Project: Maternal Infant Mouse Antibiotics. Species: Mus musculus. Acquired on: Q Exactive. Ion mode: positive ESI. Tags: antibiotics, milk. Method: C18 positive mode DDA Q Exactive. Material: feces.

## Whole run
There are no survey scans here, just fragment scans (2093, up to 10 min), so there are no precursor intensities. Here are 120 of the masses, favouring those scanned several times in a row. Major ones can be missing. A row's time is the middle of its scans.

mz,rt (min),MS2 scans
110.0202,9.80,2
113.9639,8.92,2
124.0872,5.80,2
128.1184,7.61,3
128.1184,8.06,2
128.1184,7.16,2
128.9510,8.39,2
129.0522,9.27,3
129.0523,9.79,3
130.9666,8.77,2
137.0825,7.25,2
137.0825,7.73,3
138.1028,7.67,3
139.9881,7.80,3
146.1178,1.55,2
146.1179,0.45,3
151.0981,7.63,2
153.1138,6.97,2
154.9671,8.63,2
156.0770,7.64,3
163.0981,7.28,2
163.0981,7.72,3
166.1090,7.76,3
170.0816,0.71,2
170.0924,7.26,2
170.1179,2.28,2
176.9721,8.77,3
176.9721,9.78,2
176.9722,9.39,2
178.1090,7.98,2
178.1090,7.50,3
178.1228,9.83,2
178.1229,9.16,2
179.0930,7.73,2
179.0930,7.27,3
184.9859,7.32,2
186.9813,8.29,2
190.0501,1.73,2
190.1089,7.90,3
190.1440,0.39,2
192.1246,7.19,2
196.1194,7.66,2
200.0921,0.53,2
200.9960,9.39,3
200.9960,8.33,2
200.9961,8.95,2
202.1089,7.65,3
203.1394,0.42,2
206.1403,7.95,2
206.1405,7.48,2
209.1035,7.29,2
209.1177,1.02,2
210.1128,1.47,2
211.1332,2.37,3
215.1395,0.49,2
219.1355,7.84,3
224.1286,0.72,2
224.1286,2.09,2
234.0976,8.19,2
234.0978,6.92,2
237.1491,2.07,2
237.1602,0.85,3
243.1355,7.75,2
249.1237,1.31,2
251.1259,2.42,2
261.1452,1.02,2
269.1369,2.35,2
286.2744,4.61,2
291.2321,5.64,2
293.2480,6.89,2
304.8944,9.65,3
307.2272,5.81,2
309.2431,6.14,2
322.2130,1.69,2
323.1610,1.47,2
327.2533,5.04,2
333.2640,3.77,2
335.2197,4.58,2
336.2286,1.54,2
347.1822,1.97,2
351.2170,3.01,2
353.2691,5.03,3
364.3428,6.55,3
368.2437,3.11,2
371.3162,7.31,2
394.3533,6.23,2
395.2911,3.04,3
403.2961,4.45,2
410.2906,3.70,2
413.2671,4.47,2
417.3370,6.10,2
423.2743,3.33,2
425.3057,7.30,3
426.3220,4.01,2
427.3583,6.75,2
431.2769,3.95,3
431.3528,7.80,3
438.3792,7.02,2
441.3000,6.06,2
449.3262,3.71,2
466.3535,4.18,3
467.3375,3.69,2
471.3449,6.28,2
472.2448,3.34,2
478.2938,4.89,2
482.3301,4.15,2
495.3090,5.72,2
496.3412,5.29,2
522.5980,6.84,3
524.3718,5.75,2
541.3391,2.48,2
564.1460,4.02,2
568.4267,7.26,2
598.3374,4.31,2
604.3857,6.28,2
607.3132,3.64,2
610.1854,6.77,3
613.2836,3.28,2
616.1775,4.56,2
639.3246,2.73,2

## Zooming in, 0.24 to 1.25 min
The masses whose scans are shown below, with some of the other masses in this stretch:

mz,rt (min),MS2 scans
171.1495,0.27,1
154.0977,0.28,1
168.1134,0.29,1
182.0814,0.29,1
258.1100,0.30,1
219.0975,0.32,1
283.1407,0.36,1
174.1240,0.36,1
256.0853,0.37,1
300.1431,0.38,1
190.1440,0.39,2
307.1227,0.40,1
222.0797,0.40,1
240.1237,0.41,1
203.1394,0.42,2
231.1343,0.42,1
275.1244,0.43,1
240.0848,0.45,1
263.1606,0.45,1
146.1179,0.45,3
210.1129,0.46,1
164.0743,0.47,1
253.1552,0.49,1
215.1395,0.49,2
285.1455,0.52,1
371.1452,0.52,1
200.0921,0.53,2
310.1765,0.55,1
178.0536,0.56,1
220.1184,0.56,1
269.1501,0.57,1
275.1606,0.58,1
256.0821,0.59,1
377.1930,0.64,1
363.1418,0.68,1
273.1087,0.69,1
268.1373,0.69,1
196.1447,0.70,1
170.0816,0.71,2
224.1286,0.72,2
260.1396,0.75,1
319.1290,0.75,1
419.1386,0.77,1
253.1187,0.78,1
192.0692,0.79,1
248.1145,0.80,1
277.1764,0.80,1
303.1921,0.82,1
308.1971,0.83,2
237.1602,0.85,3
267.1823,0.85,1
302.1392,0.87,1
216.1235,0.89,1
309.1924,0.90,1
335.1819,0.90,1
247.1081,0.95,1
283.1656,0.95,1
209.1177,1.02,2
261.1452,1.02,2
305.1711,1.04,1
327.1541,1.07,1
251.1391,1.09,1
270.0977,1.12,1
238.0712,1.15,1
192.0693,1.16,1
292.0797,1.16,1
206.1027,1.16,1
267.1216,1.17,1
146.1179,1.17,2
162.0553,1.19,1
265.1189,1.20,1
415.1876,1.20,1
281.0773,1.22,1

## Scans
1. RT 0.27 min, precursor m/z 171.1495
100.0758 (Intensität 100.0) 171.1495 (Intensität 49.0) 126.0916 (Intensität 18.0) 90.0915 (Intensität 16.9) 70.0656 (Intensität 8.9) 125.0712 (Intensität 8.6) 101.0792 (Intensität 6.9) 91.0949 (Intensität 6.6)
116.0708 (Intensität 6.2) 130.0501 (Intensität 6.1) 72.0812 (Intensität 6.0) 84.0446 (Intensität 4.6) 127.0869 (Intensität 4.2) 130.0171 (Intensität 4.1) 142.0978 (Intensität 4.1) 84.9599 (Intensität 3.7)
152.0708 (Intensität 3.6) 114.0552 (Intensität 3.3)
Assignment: Composition C9H19N2O+; not identified further.
Assigned peaks: 70.0656 = C4H8N+; 72.0812 = C4H10N+ (C5H9NO lost); 84.0446 = C4H6NO+ (C5H13N lost); 90.0915 = C4H12NO+ (C5H7N lost); 100.0758 = C5H10NO+ (C4H9N lost); 126.0916 = C7H12NO+ (C2H7N lost); 127.0869 = C6H11N2O+ (C3H8 lost); 171.1495 = C9H19N2O+ precursor

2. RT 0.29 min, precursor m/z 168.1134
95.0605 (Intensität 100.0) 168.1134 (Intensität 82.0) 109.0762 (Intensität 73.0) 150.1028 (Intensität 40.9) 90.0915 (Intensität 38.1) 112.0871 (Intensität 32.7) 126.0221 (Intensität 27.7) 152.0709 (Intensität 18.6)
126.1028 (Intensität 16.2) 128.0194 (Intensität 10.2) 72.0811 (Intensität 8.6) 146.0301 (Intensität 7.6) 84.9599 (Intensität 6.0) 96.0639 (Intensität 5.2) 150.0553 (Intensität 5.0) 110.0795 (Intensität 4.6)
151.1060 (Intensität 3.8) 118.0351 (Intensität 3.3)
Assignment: C8H14N3O+; most likely C8H13N3O as [M+H]+. No structure assigned.
Assigned peaks: 72.0811 = C4H10N+ (C4H4N2O lost); 90.0915 = C4H12NO+ (C4H2N2 lost); 95.0605 = C5H7N2+ (C3H7NO lost); 109.0762 = C6H9N2+ (C2H5NO lost); 112.0871 = C5H10N3+ (C3H4O lost); 126.1028 = C6H12N3+ (C2H2O lost); 150.1028 = C8H12N3+ (H2O lost); 168.1134 = C8H14N3O+ precursor

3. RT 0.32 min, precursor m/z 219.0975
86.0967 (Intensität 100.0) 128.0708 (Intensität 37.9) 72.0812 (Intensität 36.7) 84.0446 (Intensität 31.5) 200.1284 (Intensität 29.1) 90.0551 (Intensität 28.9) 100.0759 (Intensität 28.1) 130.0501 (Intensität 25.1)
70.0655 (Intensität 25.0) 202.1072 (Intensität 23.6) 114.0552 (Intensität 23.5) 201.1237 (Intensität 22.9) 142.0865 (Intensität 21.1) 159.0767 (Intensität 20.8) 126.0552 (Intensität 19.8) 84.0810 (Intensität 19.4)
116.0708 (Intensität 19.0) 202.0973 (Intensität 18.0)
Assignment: C8H15N2O5+; most likely C8H14N2O5 as [M+H]+. No structure assigned.
Assigned peaks: 70.0655 = C4H8N+; 72.0812 = C4H10N+; 84.0446 = C4H6NO+; 84.0810 = C5H10N+; 86.0967 = C5H12N+; 90.0551 = C3H8NO2+; 100.0759 = C5H10NO+; 114.0552 = C5H8NO2+; 116.0708 = C5H10NO2+; 126.0552 = C6H8NO2+ (C2H7NO3 lost); 128.0708 = C6H10NO2+ (C2H5NO3 lost); 130.0501 = C5H8NO3+ (C3H7NO2 lost); 142.0865 = C7H12NO2+ (CH3NO3 lost); 159.0767 = C6H11N2O3+ (C2H4O2 lost)

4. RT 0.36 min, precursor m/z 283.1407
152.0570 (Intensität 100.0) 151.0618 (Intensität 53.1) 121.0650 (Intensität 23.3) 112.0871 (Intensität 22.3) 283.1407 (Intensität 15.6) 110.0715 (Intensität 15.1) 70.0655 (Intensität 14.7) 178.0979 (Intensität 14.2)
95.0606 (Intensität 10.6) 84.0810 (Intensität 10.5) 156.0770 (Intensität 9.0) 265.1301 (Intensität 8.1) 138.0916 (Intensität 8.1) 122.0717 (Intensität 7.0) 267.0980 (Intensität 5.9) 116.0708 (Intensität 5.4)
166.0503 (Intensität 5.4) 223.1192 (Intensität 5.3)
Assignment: C12H19N4O4+; most likely C12H18N4O4 as [M+H]+. No structure assigned. Likely class: Carboxylic acids and derivatives.
Structure candidates for C12H18N4O4 [M+H]+, most likely first: CC(=O)NC(CCC(=O)NCCc1cnc[nH]1)C(=O)O 0.49; CC(=O)NC(CCC(=O)O)C(=O)NCCc1cnc[nH]1 (in silico) 0.03; not listed 0.48
Assigned peaks: 70.0655 = C4H8N+; 84.0810 = C5H10N+; 95.0606 = C5H7N2+; 110.0715 = C5H8N3+; 112.0871 = C5H10N3+; 116.0708 = C5H10NO2+; 121.0650 = C8H9O+; 122.0717 = C6H8N3+; 138.0916 = C8H12NO+; 151.0618 = C6H7N4O+; 156.0770 = C6H10N3O2+; 166.0503 = C8H8NO3+; 178.0979 = C9H12N3O+; 223.1192 = C10H15N4O2+ (C2H4O2 lost); 265.1301 = C12H17N4O3+ (H2O lost); 283.1407 = C12H19N4O4+ precursor

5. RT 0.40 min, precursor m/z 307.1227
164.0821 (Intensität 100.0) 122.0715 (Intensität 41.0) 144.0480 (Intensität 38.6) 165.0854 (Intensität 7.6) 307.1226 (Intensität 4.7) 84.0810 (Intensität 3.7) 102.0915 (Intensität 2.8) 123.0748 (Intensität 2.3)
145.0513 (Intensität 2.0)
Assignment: C14H19N4O2S+; most likely C14H19N4O2S as [M]+. No structure assigned. Likely class: Diazines.
Structure candidates for C14H19N4O2S [M]+, most likely first: CC(=O)Nc1nc(C)ncc1C[n+]1csc(CCO)c1C (in silico) 0.20; CC(=O)OCCc1sc[n+](Cc2cnc(C)nc2N)c1C 0.09; CC(=O)Nc1ccc(C[n+]2csc(CCO)c2C)c(N)n1 0.03; not listed 0.68
Assigned peaks: 122.0715 = C6H8N3+; 144.0480 = C6H10NOS+; 164.0821 = C8H10N3O+; 307.1226 = C14H19N4O2S+ precursor

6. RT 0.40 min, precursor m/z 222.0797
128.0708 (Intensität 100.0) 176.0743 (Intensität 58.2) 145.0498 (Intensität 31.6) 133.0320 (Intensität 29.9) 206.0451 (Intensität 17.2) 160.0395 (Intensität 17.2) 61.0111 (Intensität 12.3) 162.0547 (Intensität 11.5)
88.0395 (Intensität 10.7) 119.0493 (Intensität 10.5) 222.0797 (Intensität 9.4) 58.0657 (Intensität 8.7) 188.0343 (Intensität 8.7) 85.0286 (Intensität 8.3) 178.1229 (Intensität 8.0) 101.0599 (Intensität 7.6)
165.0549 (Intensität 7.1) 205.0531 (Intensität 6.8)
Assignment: C8H16NO4S+; most likely C8H15NO4S as [M+H]+. No structure assigned. Likely class: Carboxylic acids and derivatives.
Assigned peaks: 58.0657 = C3H8N+; 61.0111 = C2H5S+; 85.0286 = C4H5O2+; 88.0395 = C3H6NO2+; 101.0599 = C5H9O2+; 119.0493 = C8H7O+; 128.0708 = C6H10NO2+ (C2H6O2S lost); 133.0320 = C5H9O2S+ (C3H7NO2 lost); 145.0498 = C6H9O4+ (C2H7NS lost); 176.0743 = C7H14NO2S+ (CH2O2 lost); 205.0531 = C8H13O4S+ (NH3 lost); 222.0797 = C8H16NO4S+ precursor

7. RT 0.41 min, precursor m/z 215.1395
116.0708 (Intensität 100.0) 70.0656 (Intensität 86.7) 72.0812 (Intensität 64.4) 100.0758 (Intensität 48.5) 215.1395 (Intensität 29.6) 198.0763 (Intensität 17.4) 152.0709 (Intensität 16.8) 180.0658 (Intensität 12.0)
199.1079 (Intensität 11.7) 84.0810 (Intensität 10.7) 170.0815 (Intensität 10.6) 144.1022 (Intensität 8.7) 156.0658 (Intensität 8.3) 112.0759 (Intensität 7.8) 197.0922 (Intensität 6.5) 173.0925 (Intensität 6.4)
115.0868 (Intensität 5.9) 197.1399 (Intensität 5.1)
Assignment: C10H19N2O3+; most likely C10H18N2O3 as [M+H]+. No structure assigned. Likely class: Carboxylic acids and derivatives.
Assigned peaks: 70.0656 = C4H8N+; 72.0812 = C4H10N+; 84.0810 = C5H10N+; 100.0758 = C5H10NO+; 112.0759 = C6H10NO+; 115.0868 = C5H11N2O+; 116.0708 = C5H10NO2+ (C5H9NO lost); 144.1022 = C7H14NO2+ (C3H5NO lost); 152.0709 = C8H10NO2+; 156.0658 = C7H10NO3+ (C3H9N lost); 170.0815 = C8H12NO3+ (C2H7N lost); 173.0925 = C7H13N2O3+ (C3H6 lost); 199.1079 = C9H15N2O3+ (CH4 lost); 215.1395 = C10H19N2O3+ precursor

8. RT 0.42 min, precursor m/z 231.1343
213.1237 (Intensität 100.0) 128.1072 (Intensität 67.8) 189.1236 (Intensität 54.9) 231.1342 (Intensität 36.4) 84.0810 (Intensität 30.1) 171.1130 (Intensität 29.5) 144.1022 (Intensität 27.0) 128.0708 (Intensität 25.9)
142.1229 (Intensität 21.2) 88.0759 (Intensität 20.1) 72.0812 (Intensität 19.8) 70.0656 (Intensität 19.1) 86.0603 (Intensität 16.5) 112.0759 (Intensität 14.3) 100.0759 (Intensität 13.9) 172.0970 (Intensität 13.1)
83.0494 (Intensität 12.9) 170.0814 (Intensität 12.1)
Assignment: Composition C10H19N2O4+; not identified further.
Assigned peaks: 70.0656 = C4H8N+; 72.0812 = C4H10N+; 83.0494 = C5H7O+; 84.0810 = C5H10N+; 86.0603 = C4H8NO+; 88.0759 = C4H10NO+; 100.0759 = C5H10NO+; 112.0759 = C6H10NO+; 128.0708 = C6H10NO2+; 128.1072 = C7H14NO+; 142.1229 = C8H16NO+ (C2H3NO3 lost); 144.1022 = C7H14NO2+ (C3H5NO2 lost); 170.0814 = C8H12NO3+ (C2H7NO lost); 171.1130 = C8H15N2O2+ (C2H4O2 lost); 172.0970 = C8H14NO3+ (C2H5NO lost); 189.1236 = C8H17N2O3+ (C2H2O lost); 213.1237 = C10H17N2O3+ (H2O lost); 231.1342 = C10H19N2O4+ precursor

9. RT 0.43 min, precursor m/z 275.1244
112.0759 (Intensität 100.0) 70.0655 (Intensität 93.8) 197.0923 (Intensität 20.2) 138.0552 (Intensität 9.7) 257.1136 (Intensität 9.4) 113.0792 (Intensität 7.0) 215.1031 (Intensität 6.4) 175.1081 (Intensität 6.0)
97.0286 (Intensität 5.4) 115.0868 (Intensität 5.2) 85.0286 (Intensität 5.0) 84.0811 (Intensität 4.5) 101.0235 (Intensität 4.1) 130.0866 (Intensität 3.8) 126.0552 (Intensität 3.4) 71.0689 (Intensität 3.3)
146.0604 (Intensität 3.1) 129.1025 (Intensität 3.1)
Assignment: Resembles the [M+H]+ spectrum of 2,5-Bis(acetylamino)pentanoic acid (CC(=O)NCCCC(NC(C)=O)C(=O)O, m/z 217.1183); the precursor differs by +C2H2O2. (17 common, 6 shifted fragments) That gives C11H18N2O6 ([M+H]+). Treat the relationship as a lead only.
Assigned peaks: 70.0655 = C4H8N+; 85.0286 = C4H5O2+; 97.0286 = C5H5O2+; 112.0759 = C6H10NO+; 115.0868 = C5H11N2O+; 129.1025 = C6H13N2O+; 130.0866 = C6H12NO2+; 175.1081 = C7H15N2O3+; 197.0923 = C9H13N2O3+ (C2H6O3 lost); 215.1031 = C9H15N2O4+ (C2H4O2 lost); 257.1136 = C11H17N2O5+ (H2O lost)

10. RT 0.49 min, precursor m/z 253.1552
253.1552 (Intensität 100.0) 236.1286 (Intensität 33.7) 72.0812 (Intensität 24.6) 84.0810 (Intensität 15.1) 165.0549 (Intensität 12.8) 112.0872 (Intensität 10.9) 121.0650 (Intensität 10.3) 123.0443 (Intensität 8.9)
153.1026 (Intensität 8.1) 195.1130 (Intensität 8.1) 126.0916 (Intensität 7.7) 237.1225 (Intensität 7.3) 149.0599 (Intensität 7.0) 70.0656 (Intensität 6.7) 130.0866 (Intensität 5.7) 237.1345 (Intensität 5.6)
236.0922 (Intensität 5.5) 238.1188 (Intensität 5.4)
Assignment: Ion C13H21N2O3+; neutral C13H20N2O3, RDBE 5; structure open.
Assigned peaks: 70.0656 = C4H8N+; 72.0812 = C4H10N+; 84.0810 = C5H10N+; 121.0650 = C8H9O+; 123.0443 = C7H7O2+; 126.0916 = C7H12NO+; 130.0866 = C6H12NO2+; 149.0599 = C9H9O2+; 153.1026 = C8H13N2O+; 165.0549 = C9H9O3+ (C4H12N2 lost); 195.1130 = C10H15N2O2+ (C3H6O lost); 236.1286 = C13H18NO3+ (NH3 lost); 253.1552 = C13H21N2O3+ precursor

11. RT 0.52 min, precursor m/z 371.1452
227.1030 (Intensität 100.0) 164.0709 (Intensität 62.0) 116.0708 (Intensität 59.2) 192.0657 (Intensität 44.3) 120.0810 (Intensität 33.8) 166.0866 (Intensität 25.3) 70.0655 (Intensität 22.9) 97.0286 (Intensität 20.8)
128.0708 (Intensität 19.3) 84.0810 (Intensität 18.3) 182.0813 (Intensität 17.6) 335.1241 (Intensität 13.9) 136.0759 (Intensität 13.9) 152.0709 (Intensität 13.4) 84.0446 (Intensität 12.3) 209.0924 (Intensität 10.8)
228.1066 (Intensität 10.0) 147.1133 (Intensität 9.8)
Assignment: Tentative composition C16H23N2O8+.
Assigned peaks: 70.0655 = C4H8N+; 84.0446 = C4H6NO+; 84.0810 = C5H10N+; 97.0286 = C5H5O2+; 116.0708 = C5H10NO2+; 120.0810 = C8H10N+; 128.0708 = C6H10NO2+; 136.0759 = C8H10NO+; 147.1133 = C6H15N2O2+; 152.0709 = C8H10NO2+; 164.0709 = C9H10NO2+; 166.0866 = C9H12NO2+; 182.0813 = C9H12NO3+; 192.0657 = C10H10NO3+; 209.0924 = C10H13N2O3+; 227.1030 = C10H15N2O4+; 335.1241 = C16H19N2O6+ (2 H2O lost)

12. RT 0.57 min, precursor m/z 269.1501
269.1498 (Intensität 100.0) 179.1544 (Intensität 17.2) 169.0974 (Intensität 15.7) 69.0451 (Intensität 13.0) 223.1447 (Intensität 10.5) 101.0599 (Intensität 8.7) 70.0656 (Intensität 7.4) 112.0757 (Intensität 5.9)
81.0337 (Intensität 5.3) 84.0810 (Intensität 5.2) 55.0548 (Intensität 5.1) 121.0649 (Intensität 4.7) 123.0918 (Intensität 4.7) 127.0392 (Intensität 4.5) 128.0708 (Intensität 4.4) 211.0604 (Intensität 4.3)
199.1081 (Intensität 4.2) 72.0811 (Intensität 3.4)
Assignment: Tentative composition C13H21N2O4+.
Assigned peaks: 55.0548 = C4H7+; 69.0451 = C3H5N2+; 70.0656 = C4H8N+; 72.0811 = C4H10N+; 81.0337 = C5H5O+; 84.0810 = C5H10N+; 101.0599 = C5H9O2+; 112.0757 = C6H10NO+; 121.0649 = C8H9O+; 123.0918 = C7H11N2+; 127.0392 = C6H7O3+; 128.0708 = C6H10NO2+; 169.0974 = C8H13N2O2+; 179.1544 = C11H19N2+ (C2H2O4 lost); 199.1081 = C9H15N2O3+ (C4H6O lost); 223.1447 = C12H19N2O2+ (CH2O2 lost); 269.1498 = C13H21N2O4+ precursor

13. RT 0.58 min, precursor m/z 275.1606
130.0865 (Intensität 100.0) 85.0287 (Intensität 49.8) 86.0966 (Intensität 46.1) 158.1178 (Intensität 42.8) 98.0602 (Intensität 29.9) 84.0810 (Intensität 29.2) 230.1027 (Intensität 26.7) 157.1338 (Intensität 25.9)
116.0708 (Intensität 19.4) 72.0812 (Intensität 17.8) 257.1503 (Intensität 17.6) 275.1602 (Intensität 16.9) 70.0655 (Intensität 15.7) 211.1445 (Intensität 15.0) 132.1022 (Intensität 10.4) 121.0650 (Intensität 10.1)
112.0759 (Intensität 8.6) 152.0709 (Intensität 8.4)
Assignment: C12H23N2O5+; most likely C12H22N2O5 as [M+H]+. No structure assigned. Likely class: Carboxylic acids and derivatives.
Structure candidates for C12H22N2O5 [M+H]+, most likely first: CC(C)C(NCC(=O)NC(C(=O)O)C(C)C)C(=O)O 0.09; CC(=O)NCCCCNC(CCCC(=O)O)C(=O)O 0.03; not listed 0.88
Assigned peaks: 70.0655 = C4H8N+; 72.0812 = C4H10N+; 84.0810 = C5H10N+; 85.0287 = C4H5O2+; 86.0966 = C5H12N+; 98.0602 = C5H8NO+; 112.0759 = C6H10NO+; 116.0708 = C5H10NO2+; 121.0650 = C8H9O+; 130.0865 = C6H12NO2+; 132.1022 = C6H14NO2+; 157.1338 = C8H17N2O+; 158.1178 = C8H16NO2+; 211.1445 = C11H19N2O2+ (CH2O2 + H2O lost); 230.1027 = C10H16NO5+ (C2H7N lost); 257.1503 = C12H21N2O4+ (H2O lost); 275.1602 = C12H23N2O5+ precursor

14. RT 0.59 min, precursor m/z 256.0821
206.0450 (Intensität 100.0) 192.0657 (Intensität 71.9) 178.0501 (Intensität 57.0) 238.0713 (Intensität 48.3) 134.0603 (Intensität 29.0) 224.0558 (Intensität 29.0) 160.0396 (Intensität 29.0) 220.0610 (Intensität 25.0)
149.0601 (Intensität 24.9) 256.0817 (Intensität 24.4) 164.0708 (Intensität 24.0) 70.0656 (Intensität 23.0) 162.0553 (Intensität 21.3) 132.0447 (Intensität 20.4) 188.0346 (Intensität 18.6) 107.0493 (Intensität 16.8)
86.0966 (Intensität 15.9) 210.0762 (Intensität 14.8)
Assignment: C11H14NO6+; most likely C11H13NO6 as [M+H]+. No structure assigned.
Assigned peaks: 70.0656 = C4H8N+; 107.0493 = C7H7O+; 132.0447 = C8H6NO+; 134.0603 = C8H8NO+; 149.0601 = C9H9O2+; 160.0396 = C9H6NO2+; 162.0553 = C9H8NO2+ (C2H6O4 lost); 164.0708 = C9H10NO2+ (C2H4O4 lost); 178.0501 = C9H8NO3+ (C2H6O3 lost); 188.0346 = C10H6NO3+; 192.0657 = C10H10NO3+ (CH2O2 + H2O lost); 206.0450 = C10H8NO4+; 210.0762 = C10H12NO4+ (CH2O2 lost); 220.0610 = C11H10NO4+ (2 H2O lost); 224.0558 = C10H10NO5+ (CH4O lost); 238.0713 = C11H12NO5+ (H2O lost); 256.0817 = C11H14NO6+ precursor

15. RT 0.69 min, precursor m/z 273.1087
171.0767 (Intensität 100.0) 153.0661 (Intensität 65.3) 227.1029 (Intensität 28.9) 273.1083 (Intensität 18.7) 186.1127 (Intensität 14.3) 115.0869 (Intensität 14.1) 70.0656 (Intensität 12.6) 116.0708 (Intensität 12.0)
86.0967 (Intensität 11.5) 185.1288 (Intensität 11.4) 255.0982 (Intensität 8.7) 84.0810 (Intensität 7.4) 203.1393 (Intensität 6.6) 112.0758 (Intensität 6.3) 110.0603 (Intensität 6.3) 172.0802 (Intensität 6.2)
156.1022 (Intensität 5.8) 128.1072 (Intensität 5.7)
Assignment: C11H17N2O6+; most likely C11H16N2O6 as [M+H]+. No structure assigned.
Assigned peaks: 70.0656 = C4H8N+; 84.0810 = C5H10N+; 86.0967 = C5H12N+; 110.0603 = C6H8NO+; 112.0758 = C6H10NO+; 115.0869 = C5H11N2O+; 116.0708 = C5H10NO2+; 128.1072 = C7H14NO+; 153.0661 = C7H9N2O2+; 156.1022 = C8H14NO2+; 171.0767 = C7H11N2O3+; 185.1288 = C9H17N2O2+ (C2O4 lost); 186.1127 = C9H16NO3+ (C2HNO3 lost); 227.1029 = C10H15N2O4+ (CH2O2 lost); 255.0982 = C11H15N2O5+ (H2O lost); 273.1083 = C11H17N2O6+ precursor

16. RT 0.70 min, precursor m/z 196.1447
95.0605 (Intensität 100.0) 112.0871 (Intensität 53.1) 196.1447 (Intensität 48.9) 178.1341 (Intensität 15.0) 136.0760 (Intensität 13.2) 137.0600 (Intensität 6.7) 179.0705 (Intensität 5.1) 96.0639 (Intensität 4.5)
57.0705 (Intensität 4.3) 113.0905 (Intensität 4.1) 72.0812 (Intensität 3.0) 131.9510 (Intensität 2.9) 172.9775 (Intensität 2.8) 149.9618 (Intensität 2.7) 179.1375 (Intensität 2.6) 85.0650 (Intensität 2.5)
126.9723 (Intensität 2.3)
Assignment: C10H18N3O+; most likely C10H17N3O as [M+H]+. No structure assigned. Likely class: Fatty Acyls.
Assigned peaks: 57.0705 = C4H9+; 95.0605 = C5H7N2+; 112.0871 = C5H10N3+ (C5H8O lost); 136.0760 = C8H10NO+ (C2H8N2 lost); 178.1341 = C10H16N3+ (H2O lost); 196.1447 = C10H18N3O+ precursor

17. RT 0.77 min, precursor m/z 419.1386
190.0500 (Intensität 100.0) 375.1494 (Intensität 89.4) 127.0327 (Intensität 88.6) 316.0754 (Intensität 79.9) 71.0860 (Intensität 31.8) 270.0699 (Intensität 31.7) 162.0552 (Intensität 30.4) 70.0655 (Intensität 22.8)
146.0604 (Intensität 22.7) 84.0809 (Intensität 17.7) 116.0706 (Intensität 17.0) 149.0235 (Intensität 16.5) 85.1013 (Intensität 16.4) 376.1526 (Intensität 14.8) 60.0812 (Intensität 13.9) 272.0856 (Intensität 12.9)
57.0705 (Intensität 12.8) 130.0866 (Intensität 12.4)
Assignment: Ranked ion formulas (unconfirmed): C19H23N4O5S+, score 0.37. Losses from the precursor: CO2 to 375.1494. Small ions: 130.0866 C6H12NO2+, 116.0706 C5H10NO2+, 85.1013 C6H13+, 84.0809 C5H10N+, 71.0860 C5H11+, 70.0655 C4H8N+, 60.0812 C3H10N+. Often a marker: 84.0809 (lysine or pipecolate immonium), 70.0655 (proline immonium); isomers are possible.

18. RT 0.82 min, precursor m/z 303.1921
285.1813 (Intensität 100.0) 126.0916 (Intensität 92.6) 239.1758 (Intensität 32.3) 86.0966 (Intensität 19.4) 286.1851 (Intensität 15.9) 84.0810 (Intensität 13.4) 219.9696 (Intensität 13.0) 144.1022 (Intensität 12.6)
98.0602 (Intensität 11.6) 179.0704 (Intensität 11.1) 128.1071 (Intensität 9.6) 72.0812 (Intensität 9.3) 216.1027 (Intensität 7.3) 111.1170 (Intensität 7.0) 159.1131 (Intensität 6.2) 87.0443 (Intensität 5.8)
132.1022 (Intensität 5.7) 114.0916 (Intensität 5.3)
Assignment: C14H27N2O5+; most likely C14H26N2O5 as [M+H]+. No structure assigned. Likely class: Carboxylic acids and derivatives.
Assigned peaks: 72.0812 = C4H10N+; 84.0810 = C5H10N+; 86.0966 = C5H12N+; 87.0443 = C4H7O2+; 98.0602 = C5H8NO+; 111.1170 = C8H15+; 114.0916 = C6H12NO+; 126.0916 = C7H12NO+; 128.1071 = C7H14NO+; 132.1022 = C6H14NO2+; 144.1022 = C7H14NO2+; 159.1131 = C7H15N2O2+; 239.1758 = C13H23N2O2+ (CH2O2 + H2O lost); 285.1813 = C14H25N2O4+ (H2O lost)

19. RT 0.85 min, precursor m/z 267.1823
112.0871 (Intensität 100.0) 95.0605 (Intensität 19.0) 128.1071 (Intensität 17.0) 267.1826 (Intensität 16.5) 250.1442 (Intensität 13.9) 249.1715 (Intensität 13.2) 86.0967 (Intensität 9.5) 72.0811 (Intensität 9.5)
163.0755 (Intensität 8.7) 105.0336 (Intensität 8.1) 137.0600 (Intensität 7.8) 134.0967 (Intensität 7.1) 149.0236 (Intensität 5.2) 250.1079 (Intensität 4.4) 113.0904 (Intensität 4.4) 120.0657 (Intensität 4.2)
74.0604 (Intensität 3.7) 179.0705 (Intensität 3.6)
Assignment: C13H23N4O2+; most likely C13H22N4O2 as [M+H]+. No structure assigned. Likely class: Carboxylic acids and derivatives.
Structure candidates for C13H22N4O2 [M+H]+, most likely first: CC(=O)NC(CC(C)C)C(=O)NCCc1cnc[nH]1 (in silico) 0.05; CCC(=O)NC(C(=O)NCCc1cnc[nH]1)C(C)C (in silico) 0.03; CCC(C)C(NC(C)=O)C(=O)NCCc1cnc[nH]1 (in silico) 0.03; not listed 0.89
Assigned peaks: 72.0811 = C4H10N+; 86.0967 = C5H12N+; 95.0605 = C5H7N2+; 105.0336 = C7H5O+; 112.0871 = C5H10N3+; 128.1071 = C7H14NO+; 134.0967 = C9H12N+; 137.0600 = C8H9O2+; 163.0755 = C10H11O2+; 249.1715 = C13H21N4O+ (H2O lost); 267.1826 = C13H23N4O2+ precursor

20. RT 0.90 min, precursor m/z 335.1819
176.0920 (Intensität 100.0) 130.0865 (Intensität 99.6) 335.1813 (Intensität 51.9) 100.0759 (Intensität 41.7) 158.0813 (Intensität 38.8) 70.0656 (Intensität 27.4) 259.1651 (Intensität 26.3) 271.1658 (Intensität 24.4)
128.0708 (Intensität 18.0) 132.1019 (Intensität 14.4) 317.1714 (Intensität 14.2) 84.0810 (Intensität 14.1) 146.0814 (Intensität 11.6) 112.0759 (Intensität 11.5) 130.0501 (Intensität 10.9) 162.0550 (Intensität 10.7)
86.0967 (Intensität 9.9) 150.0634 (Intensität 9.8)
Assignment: C14H27N2O7+; most likely C14H26N2O7 as [M+H]+. No structure assigned. Likely class: Carboxylic acids and derivatives.
Assigned peaks: 70.0656 = C4H8N+; 84.0810 = C5H10N+; 86.0967 = C5H12N+; 100.0759 = C5H10NO+; 112.0759 = C6H10NO+; 128.0708 = C6H10NO2+; 130.0501 = C5H8NO3+; 130.0865 = C6H12NO2+; 132.1019 = C6H14NO2+; 146.0814 = C6H12NO3+; 158.0813 = C7H12NO3+; 162.0550 = C9H8NO2+; 176.0920 = C7H14NO4+; 259.1651 = C12H23N2O4+ (C2H4O3 lost); 271.1658 = C13H23N2O4+ (CH2O2 + H2O lost); 317.1714 = C14H25N2O6+ (H2O lost); 335.1813 = C14H27N2O7+ precursor

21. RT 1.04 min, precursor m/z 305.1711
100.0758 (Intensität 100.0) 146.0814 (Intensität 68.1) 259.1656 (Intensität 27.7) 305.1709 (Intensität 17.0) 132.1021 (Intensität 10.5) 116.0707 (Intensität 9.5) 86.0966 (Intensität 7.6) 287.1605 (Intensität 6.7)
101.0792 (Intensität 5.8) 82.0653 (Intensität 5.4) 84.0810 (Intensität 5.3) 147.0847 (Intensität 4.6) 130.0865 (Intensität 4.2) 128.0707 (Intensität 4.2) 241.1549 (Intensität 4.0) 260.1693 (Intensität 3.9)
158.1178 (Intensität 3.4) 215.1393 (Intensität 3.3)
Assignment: Level 3: related to the [M+H]+ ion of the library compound, CC(NC(C(=O)O)C(C)O)C(=O)O, with +C6H11NO (+113.0841 Da). 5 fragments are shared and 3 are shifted. Ion C13H25N2O6+, neutral C13H24N2O6. Treat the relationship as a lead only.
Assigned peaks: 82.0653 = C5H8N+; 84.0810 = C5H10N+; 100.0758 = C5H10NO+; 128.0707 = C6H10NO2+; 146.0814 = C6H12NO3+; 215.1393 = C10H19N2O3+ (C3H6O3 lost); 241.1549 = C12H21N2O3+ (CH2O2 + H2O lost); 259.1656 = C12H23N2O4+ (CH2O2 lost); 287.1605 = C13H23N2O5+ (H2O lost); 305.1709 = C13H25N2O6+ precursor

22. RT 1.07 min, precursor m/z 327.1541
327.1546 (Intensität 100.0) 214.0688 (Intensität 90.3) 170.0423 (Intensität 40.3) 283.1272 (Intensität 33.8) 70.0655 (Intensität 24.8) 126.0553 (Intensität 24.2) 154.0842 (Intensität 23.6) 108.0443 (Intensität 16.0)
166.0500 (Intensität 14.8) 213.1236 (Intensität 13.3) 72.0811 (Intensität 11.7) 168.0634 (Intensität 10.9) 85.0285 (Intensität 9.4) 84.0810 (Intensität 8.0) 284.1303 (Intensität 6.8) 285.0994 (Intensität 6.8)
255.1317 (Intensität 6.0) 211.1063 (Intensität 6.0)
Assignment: Comes out with scan 21, and together they fit one molecule, C13H24N2O6, as [M+H]+ there and [M+Na]+ here. That would make the ion C13H24N2NaO6+.
Assigned peaks: 70.0655 = C4H8N+; 72.0811 = C4H10N+; 84.0810 = C5H10N+; 85.0285 = C4H5O2+; 108.0443 = C6H6NO+; 126.0553 = C6H8NO2+; 154.0842 = C6H13NNaO2+; 166.0500 = C8H8NO3+; 168.0634 = C6H11NNaO3+; 170.0423 = C5H9NNaO4+; 211.1063 = C8H16N2NaO3+; 213.1236 = C10H17N2O3+; 214.0688 = C7H13NNaO5+; 255.1317 = C10H20N2NaO4+ (C3H4O2 lost); 283.1272 = C11H20N2NaO5+ (C2H4O lost); 327.1546 = C13H24N2NaO6+ precursor

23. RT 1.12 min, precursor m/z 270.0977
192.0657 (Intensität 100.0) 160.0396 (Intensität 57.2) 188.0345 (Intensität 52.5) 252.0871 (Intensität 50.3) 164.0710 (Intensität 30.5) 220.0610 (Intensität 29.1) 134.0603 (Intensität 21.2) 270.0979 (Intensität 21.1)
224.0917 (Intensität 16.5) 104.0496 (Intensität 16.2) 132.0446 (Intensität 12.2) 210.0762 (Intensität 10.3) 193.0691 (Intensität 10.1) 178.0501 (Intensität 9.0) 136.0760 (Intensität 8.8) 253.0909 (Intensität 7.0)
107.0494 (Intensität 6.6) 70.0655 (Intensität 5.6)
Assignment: C12H16NO6+; most likely C12H15NO6 as [M+H]+. No structure assigned.
Assigned peaks: 70.0655 = C4H8N+; 104.0496 = C7H6N+; 107.0494 = C7H7O+; 132.0446 = C8H6NO+; 134.0603 = C8H8NO+; 136.0760 = C8H10NO+; 160.0396 = C9H6NO2+; 164.0710 = C9H10NO2+; 178.0501 = C9H8NO3+ (C3H8O3 lost); 188.0345 = C10H6NO3+; 192.0657 = C10H10NO3+ (C2H6O3 lost); 210.0762 = C10H12NO4+ (C2H4O2 lost); 220.0610 = C11H10NO4+; 224.0917 = C11H14NO4+ (CH2O2 lost); 252.0871 = C12H14NO5+ (H2O lost); 270.0979 = C12H16NO6+ precursor

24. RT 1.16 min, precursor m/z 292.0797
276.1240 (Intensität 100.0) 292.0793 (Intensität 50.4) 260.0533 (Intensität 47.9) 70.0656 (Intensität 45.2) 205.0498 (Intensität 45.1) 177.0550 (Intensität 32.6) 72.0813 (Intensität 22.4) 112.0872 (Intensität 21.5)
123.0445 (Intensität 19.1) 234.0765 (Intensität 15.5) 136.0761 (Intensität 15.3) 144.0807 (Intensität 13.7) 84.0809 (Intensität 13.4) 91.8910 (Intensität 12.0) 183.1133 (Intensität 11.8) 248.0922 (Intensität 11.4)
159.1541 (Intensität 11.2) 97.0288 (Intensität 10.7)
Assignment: Comes out with scan 23, and the two masses fit one molecule, C12H15NO6, as [M+H]+ there and [M+Na]+ here. That would make the ion C12H15NNaO6+.
Assigned peaks: 70.0656 = C4H8N+; 72.0813 = C4H10N+; 84.0809 = C5H10N+; 97.0288 = C5H5O2+; 123.0445 = C7H7O2+; 136.0761 = C8H10NO+; 144.0807 = C10H10N+; 177.0550 = C10H9O3+; 205.0498 = C11H9O4+; 234.0765 = C12H12NO4+; 260.0533 = C11H11NNaO5+ (CH4O lost); 292.0793 = C12H15NNaO6+ precursor

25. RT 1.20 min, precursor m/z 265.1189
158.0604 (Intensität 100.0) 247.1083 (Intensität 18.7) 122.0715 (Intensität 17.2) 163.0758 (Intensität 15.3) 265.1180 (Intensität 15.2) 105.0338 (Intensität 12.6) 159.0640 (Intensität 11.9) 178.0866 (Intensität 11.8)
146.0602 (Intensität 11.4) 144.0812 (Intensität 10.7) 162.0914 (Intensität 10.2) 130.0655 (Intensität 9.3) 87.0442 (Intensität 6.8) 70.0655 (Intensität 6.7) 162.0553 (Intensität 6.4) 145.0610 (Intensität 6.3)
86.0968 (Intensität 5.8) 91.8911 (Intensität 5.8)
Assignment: Composition C13H17N2O4+; not identified further.
Assigned peaks: 70.0655 = C4H8N+; 86.0968 = C5H12N+; 87.0442 = C4H7O2+; 105.0338 = C7H5O+; 130.0655 = C9H8N+; 144.0812 = C10H10N+; 145.0610 = C5H9N2O3+; 146.0602 = C9H8NO+; 158.0604 = C10H8NO+; 162.0553 = C9H8NO2+; 162.0914 = C10H12NO+; 163.0758 = C10H11O2+; 178.0866 = C10H12NO2+ (C3H5NO2 lost); 247.1083 = C13H15N2O3+ (H2O lost); 265.1180 = C13H17N2O4+ precursor

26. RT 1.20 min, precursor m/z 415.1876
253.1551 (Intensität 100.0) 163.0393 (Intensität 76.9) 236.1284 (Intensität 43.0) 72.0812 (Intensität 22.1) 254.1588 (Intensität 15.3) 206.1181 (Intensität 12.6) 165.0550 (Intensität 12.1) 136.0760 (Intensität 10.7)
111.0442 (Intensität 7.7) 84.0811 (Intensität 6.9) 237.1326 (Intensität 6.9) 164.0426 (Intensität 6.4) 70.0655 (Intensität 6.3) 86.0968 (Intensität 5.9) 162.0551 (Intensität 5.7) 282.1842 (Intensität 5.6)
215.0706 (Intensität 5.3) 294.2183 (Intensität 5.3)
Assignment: C22H27N2O6+; most likely C22H26N2O6 as [M+H]+. No structure assigned. Likely class: Cinnamic acids and derivatives.
Structure candidates for C22H26N2O6 [M+H]+, most likely first: O=C(C=Cc1ccc(O)c(O)c1)NCCCCNC(=O)CCc1ccc(O)c(O)c1 (in silico) 0.22; not listed 0.78
Assigned peaks: 70.0655 = C4H8N+; 72.0812 = C4H10N+; 84.0811 = C5H10N+; 86.0968 = C5H12N+; 111.0442 = C6H7O2+; 136.0760 = C8H10NO+; 162.0551 = C9H8NO2+; 163.0393 = C9H7O3+; 165.0550 = C9H9O3+; 206.1181 = C12H16NO2+; 215.0706 = C13H11O3+; 236.1284 = C13H18NO3+; 253.1551 = C13H21N2O3+

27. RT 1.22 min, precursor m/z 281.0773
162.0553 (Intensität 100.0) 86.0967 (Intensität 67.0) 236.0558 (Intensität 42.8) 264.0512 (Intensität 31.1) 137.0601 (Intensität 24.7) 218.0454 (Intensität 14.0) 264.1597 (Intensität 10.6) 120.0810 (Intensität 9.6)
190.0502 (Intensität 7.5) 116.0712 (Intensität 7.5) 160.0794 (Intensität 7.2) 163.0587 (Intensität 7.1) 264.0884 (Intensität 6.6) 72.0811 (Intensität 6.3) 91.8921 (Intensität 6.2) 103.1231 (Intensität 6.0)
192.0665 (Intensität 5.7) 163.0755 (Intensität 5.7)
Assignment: Composition C12H13N2O6+; not identified further.
Assigned peaks: 120.0810 = C8H10N+; 137.0601 = C8H9O2+; 162.0553 = C9H8NO2+; 163.0755 = C10H11O2+; 190.0502 = C10H8NO3+ (C2H5NO3 lost); 192.0665 = C10H10NO3+ (C2H3NO3 lost); 218.0454 = C11H8NO4+ (CH5NO2 lost); 236.0558 = C11H10NO5+ (CH3NO lost); 264.0512 = C12H10NO6+ (NH3 lost)

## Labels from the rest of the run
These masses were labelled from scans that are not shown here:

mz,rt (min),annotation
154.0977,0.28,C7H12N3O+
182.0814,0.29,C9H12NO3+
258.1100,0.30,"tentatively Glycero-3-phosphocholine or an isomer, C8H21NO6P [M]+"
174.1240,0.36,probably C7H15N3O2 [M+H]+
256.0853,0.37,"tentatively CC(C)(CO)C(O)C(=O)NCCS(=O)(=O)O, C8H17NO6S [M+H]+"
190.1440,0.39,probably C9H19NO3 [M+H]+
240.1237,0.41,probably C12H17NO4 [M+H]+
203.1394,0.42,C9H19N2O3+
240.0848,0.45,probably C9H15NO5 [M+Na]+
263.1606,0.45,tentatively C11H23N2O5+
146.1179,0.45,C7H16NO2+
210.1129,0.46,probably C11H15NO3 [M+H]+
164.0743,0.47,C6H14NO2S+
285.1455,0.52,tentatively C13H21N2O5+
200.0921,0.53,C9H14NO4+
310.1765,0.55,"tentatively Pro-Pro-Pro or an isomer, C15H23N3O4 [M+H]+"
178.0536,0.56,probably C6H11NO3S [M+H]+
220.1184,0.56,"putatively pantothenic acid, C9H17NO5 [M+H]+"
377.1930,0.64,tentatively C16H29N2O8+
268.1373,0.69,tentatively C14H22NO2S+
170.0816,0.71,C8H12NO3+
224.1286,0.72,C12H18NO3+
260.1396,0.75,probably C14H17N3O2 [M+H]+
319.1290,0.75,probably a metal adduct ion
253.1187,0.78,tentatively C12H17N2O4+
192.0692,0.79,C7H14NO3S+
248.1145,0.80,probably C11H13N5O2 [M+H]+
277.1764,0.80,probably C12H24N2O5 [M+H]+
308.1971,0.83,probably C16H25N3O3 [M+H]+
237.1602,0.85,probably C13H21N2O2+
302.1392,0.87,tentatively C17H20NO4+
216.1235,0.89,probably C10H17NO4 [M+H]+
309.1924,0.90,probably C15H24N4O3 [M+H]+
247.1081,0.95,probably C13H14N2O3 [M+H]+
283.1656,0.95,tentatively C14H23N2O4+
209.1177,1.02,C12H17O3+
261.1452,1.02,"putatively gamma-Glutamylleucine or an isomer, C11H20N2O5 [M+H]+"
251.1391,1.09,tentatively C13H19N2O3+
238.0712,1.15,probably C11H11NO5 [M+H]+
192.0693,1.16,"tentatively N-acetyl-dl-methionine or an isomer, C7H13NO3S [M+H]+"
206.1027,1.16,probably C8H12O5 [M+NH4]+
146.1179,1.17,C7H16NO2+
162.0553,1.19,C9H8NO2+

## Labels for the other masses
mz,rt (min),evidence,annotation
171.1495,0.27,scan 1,C9H19N2O+
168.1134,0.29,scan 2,probably C8H13N3O [M+H]+
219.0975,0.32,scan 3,probably C8H14N2O5 [M+H]+
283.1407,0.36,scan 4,probably C12H18N4O4 [M+H]+
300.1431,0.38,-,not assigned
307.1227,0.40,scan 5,probably C14H19N4O2S [M]+
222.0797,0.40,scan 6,probably C8H15NO4S [M+H]+
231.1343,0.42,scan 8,C10H19N2O4+
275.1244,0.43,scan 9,probably C11H18N2O6 [M+H]+
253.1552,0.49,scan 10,C13H21N2O3+
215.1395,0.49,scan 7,probably C10H18N2O3 [M+H]+
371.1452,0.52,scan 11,tentatively C16H23N2O8+
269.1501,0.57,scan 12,tentatively C13H21N2O4+
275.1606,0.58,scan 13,probably C12H22N2O5 [M+H]+
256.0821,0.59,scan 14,probably C11H13NO6 [M+H]+
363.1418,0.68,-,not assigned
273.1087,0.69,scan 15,probably C11H16N2O6 [M+H]+
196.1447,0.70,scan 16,probably C10H17N3O [M+H]+
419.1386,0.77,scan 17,not assigned
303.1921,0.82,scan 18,probably C14H26N2O5 [M+H]+
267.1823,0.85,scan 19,probably C13H22N4O2 [M+H]+
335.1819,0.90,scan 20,probably C14H26N2O7 [M+H]+
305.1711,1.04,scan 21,probably C13H24N2O6 [M+H]+
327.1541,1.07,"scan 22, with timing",probably [M+Na]+ of the molecule that gives 305.1711 (C13H24N2O6)
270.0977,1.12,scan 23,probably C12H15NO6 [M+H]+
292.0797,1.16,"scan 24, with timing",probably [M+Na]+ of the molecule that gives 270.0977 (C12H15NO6)
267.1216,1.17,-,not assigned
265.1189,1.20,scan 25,C13H17N2O4+
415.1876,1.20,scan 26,probably C22H26N2O6 [M+H]+
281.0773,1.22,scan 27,C12H13N2O6+

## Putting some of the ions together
- At 1.04 min, 2 masses probably come from one molecule, C13H24N2O6: 305.1711 [M+H]+ and 327.1541 [M+Na]+.
- At 1.12 min, 2 masses probably come from one molecule, C12H15NO6: 270.0977 [M+H]+ and 292.0797 [M+Na]+.